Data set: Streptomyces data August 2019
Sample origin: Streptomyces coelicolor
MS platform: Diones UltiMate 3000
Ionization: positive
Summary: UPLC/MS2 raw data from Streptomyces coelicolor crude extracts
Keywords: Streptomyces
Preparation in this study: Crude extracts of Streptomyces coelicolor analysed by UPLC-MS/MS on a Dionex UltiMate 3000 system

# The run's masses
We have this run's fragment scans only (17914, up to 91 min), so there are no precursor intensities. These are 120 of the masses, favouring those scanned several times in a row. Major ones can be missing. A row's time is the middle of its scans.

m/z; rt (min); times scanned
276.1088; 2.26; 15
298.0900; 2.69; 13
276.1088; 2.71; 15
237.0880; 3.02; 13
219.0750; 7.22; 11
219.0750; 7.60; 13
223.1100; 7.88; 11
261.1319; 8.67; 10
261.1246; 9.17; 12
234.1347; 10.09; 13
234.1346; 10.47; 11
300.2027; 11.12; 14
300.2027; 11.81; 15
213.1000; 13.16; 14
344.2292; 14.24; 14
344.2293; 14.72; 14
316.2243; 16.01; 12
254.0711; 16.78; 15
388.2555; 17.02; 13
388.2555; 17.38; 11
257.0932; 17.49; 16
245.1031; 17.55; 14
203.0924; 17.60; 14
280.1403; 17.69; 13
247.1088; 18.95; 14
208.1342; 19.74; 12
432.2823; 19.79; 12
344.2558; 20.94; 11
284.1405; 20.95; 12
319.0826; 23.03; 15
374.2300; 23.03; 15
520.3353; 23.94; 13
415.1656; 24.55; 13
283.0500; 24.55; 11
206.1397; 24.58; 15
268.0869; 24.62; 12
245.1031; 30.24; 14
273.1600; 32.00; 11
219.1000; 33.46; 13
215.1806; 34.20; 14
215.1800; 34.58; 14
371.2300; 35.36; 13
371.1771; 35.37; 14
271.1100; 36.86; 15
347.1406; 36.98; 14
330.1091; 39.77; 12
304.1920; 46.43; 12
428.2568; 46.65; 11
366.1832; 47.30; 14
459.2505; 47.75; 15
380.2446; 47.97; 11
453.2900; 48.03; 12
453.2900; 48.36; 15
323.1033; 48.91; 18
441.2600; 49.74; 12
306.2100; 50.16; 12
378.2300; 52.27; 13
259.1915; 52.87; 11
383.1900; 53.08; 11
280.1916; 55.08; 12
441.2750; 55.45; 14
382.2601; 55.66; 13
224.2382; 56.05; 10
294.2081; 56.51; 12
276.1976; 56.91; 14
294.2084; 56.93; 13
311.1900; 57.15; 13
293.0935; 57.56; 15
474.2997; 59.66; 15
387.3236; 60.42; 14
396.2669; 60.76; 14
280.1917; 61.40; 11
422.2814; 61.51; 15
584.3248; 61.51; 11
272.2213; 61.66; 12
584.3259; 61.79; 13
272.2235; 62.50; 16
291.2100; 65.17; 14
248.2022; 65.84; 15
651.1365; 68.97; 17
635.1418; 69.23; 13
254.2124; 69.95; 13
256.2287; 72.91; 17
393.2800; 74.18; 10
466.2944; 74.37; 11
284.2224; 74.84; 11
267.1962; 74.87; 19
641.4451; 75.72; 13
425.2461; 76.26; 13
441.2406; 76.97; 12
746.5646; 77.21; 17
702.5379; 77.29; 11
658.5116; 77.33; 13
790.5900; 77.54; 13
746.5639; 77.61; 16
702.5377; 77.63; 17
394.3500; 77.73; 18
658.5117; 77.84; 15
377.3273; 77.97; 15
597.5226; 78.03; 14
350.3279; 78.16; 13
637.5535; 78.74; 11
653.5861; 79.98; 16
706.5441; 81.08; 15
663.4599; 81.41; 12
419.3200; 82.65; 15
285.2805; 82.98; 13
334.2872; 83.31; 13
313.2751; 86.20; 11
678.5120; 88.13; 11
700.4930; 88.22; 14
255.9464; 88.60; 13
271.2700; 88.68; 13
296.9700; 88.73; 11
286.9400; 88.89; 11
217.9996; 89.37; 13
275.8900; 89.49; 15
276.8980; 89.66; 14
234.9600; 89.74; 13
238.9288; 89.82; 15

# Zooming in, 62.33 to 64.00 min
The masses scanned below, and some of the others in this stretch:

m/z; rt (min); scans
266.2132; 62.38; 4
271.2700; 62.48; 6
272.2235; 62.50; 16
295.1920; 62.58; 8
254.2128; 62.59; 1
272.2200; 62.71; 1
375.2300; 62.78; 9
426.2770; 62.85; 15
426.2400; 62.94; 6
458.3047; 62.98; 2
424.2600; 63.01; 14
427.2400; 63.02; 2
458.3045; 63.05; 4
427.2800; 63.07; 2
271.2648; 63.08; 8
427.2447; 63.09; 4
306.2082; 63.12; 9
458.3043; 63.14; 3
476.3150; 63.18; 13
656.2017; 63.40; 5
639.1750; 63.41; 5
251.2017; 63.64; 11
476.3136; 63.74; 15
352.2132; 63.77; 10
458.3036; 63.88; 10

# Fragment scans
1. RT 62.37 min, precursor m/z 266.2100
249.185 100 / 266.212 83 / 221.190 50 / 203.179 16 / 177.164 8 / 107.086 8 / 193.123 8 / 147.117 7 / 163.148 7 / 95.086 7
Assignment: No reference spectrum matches. Formula: undetermined.

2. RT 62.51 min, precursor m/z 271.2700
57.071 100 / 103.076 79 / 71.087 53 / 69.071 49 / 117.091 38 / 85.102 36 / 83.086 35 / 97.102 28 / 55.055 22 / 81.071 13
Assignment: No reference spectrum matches. Formula: undetermined.

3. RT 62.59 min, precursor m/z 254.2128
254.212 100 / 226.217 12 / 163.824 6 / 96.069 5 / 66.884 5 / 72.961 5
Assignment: Best ion formula, uncertain: C15H28NO2+.

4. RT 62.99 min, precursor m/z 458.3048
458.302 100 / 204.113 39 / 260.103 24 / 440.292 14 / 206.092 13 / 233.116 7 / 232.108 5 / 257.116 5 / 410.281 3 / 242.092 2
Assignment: Best ion formula, uncertain: C26H40N3O4+. A better scan would help confirm this.

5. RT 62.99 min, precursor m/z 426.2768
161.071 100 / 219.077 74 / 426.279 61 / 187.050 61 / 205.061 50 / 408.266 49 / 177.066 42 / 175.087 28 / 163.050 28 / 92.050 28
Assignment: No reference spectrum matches. Formula: undetermined. Losses from the precursor: H2O to 408.266. Fragments with one fitting formula: 92.050 C6H6N+.

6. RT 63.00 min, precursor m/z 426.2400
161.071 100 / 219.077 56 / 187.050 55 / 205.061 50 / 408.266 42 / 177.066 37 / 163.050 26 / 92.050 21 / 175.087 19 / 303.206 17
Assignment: Ion C24H32N3O4+, likely [M+H]+ of C24H31N3O4; structure open. A better scan would help confirm this.
Annotated peaks: 92.050 C6H6N+; 161.071 C9H9N2O+; 163.050 C8H7N2O2+; 175.087 C10H11N2O+; 177.066 C9H9N2O2+; 187.050 C10H7N2O2+

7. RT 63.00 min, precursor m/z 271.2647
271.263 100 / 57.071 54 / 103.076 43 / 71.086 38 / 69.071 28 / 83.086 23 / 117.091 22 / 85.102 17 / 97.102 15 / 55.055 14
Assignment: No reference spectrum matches. Formula: undetermined. Fragments with one fitting formula: 117.091 C6H13O2+, 103.076 C5H11O2+, 97.102 C7H13+, 85.102 C6H13+, 83.086 C6H11+, 71.086 C5H11+.

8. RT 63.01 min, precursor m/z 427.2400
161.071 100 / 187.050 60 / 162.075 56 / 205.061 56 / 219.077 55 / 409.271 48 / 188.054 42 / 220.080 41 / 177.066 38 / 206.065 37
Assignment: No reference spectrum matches. Formula: undetermined.

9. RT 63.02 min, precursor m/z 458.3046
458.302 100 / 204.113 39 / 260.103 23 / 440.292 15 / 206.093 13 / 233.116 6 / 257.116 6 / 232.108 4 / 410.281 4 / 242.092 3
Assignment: Best ion formula, uncertain: C26H40N3O4+. A better scan would help confirm this.

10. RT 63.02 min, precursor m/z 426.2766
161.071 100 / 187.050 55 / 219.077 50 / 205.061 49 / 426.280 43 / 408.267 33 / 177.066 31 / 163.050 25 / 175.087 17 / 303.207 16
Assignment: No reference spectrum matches. Formula: undetermined. Losses from the precursor: H2O to 408.267.

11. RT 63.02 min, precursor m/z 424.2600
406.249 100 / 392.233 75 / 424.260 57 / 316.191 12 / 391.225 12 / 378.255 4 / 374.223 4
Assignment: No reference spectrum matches. Formula: undetermined. Losses from the precursor: H2O to 406.249, CH4O to 392.233.

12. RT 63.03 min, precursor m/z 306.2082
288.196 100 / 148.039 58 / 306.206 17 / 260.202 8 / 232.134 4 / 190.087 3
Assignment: Best ion formula, uncertain: C18H28NO3+.

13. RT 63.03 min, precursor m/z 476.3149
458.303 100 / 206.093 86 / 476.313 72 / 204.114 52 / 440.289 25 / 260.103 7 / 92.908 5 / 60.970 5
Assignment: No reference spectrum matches. Formula candidates: C22H48NNaO6P+ 0.18.

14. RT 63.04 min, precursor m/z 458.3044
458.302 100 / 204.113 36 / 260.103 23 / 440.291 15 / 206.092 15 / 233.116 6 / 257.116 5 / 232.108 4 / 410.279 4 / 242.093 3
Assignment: Best ion formula, uncertain: C26H40N3O4+. A better scan would help confirm this.

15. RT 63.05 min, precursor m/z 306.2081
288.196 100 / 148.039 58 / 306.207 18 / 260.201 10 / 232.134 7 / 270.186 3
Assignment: Best ion formula, uncertain: C18H28NO3+.

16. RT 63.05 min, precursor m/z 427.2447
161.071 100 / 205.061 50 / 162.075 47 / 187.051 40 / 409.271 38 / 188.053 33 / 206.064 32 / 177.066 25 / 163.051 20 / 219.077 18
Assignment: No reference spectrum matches. Formula: undetermined.

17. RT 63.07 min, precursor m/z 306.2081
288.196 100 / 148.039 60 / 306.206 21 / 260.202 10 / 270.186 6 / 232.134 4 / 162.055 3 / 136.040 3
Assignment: Best ion formula, uncertain: C18H28NO3+.

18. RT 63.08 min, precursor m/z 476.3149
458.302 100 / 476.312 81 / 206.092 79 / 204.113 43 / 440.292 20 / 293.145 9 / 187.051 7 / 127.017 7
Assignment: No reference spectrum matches. Formula candidates: C22H48NNaO6P+ 0.47.

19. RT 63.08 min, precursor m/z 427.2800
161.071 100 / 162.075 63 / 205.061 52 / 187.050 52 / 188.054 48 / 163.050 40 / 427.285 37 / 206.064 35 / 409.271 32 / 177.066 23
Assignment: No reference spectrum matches. Formula: undetermined. Losses from the precursor: H2O to 409.271.

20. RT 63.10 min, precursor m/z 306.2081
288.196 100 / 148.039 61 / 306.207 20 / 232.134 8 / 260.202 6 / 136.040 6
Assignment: Best ion formula, uncertain: C18H28NO3+.

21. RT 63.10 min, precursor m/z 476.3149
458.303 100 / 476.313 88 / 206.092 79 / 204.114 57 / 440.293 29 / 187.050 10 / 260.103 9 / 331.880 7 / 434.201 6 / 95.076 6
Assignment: Best ion formula, uncertain: C26H42N3O5+.
Annotated peaks: 204.114 C11H14N3O+; 440.293 C26H38N3O3+ (2 H2O lost); 458.303 C26H40N3O4+ (H2O lost); 476.313 C26H42N3O5+ (precursor)

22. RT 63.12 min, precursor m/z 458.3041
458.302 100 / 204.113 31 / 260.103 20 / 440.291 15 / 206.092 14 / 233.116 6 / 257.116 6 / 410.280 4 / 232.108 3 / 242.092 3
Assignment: Composition C26H40N3O4+; not identified further. A better scan would help confirm this.

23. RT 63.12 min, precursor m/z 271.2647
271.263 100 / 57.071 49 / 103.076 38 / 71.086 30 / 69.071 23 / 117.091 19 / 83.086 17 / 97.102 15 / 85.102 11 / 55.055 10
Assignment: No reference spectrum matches. Formula: undetermined. Fragments with one fitting formula: 117.091 C6H13O2+, 103.076 C5H11O2+, 97.102 C7H13+, 85.102 C6H13+, 83.086 C6H11+, 71.086 C5H11+, 69.071 C5H9+.

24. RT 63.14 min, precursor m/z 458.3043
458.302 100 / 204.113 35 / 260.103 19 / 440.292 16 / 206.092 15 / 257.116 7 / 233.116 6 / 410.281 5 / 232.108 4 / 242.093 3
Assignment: Composition C26H40N3O4+; not identified further. A better scan would help confirm this.

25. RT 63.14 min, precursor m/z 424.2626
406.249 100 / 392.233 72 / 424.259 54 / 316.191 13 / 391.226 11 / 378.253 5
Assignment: Best ion formula, uncertain: C25H34N3O3+.

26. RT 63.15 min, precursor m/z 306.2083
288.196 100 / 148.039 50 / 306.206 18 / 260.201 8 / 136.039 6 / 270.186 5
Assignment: Best ion formula, uncertain: C18H28NO3+.

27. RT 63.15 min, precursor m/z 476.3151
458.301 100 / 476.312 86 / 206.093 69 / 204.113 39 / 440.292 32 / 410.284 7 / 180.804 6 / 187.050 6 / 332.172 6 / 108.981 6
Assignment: Best ion formula, uncertain: C26H42N3O5+.
Annotated peaks: 187.050 C10H7N2O2+; 204.113 C11H14N3O+; 206.093 C10H12N3O2+; 440.292 C26H38N3O3+ (2 H2O lost); 476.312 C26H42N3O5+ (precursor)

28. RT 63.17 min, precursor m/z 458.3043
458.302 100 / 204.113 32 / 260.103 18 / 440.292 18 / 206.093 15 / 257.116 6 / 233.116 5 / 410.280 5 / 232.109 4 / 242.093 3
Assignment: Best ion formula, uncertain: C26H40N3O4+. A better scan would help confirm this.

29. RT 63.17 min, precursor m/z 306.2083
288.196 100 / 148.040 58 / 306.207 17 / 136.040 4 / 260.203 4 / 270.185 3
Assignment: Best ion formula, uncertain: C18H28NO3+.

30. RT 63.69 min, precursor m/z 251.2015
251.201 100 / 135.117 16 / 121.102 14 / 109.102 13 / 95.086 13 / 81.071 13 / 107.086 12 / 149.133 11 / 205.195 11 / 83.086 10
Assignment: Ion C16H27O2+, likely [M+H]+ of C16H26O2; structure open.
Annotated peaks: 81.071 C6H9+; 83.086 C6H11+; 95.086 C7H11+; 107.086 C8H11+; 109.102 C8H13+; 121.102 C9H13+; 135.117 C10H15+; 149.133 C11H17+; 205.195 C15H25+ (CH2O2 lost); 251.201 C16H27O2+ (precursor)

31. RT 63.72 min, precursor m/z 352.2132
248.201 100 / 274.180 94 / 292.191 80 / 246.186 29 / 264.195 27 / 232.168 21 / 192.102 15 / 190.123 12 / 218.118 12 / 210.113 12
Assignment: Composition C19H30NO5+; not identified further.

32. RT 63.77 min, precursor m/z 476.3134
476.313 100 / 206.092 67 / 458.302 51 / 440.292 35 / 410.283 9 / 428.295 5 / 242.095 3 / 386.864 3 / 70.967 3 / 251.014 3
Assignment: Best ion formula, uncertain: C26H42N3O5+.
Annotated peaks: 410.283 C25H36N3O2+; 428.295 C25H38N3O3+ (CH4O2 lost); 440.292 C26H38N3O3+ (2 H2O lost); 458.302 C26H40N3O4+ (H2O lost); 476.313 C26H42N3O5+ (precursor)

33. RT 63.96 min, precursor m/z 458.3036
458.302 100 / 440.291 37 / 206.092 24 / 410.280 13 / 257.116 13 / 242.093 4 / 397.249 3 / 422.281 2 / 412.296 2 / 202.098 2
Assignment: Composition C26H40N3O4+; not identified further.

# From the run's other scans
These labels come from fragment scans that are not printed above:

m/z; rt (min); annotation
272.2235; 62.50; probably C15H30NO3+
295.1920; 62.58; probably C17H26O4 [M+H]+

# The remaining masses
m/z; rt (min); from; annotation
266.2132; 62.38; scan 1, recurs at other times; unknown (perhaps background, or a peak's tail)
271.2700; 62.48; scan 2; unknown
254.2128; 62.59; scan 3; tentatively C15H28NO2+
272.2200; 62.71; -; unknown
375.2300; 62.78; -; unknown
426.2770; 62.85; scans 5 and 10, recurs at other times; unknown (perhaps background, or a peak's tail)
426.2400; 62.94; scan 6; probably C24H31N3O4 [M+H]+
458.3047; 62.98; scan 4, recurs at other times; tentatively C26H40N3O4+ (perhaps background, or a peak's tail)
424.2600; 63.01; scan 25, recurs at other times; tentatively C25H34N3O3+ (perhaps background, or a peak's tail)
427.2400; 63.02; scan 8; unknown
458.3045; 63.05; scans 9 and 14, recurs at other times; tentatively C26H40N3O4+ (perhaps background, or a peak's tail)
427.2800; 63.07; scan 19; unknown
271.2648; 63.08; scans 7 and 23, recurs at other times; unknown (perhaps background, or a peak's tail)
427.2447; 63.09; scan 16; unknown
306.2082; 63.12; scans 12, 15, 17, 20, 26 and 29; tentatively C18H28NO3+
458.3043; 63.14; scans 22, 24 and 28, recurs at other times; probably C26H40N3O4+ (perhaps background, or a peak's tail)
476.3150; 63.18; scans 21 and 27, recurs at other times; tentatively C26H42N3O5+ (perhaps background, or a peak's tail)
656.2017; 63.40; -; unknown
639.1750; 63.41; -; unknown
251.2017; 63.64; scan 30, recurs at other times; probably C16H26O2 [M+H]+ (perhaps background, or a peak's tail)
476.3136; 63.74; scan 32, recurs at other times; tentatively C26H42N3O5+ (perhaps background, or a peak's tail)
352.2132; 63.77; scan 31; probably C19H30NO5+
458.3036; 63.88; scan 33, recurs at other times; probably C26H40N3O4+ (perhaps background, or a peak's tail)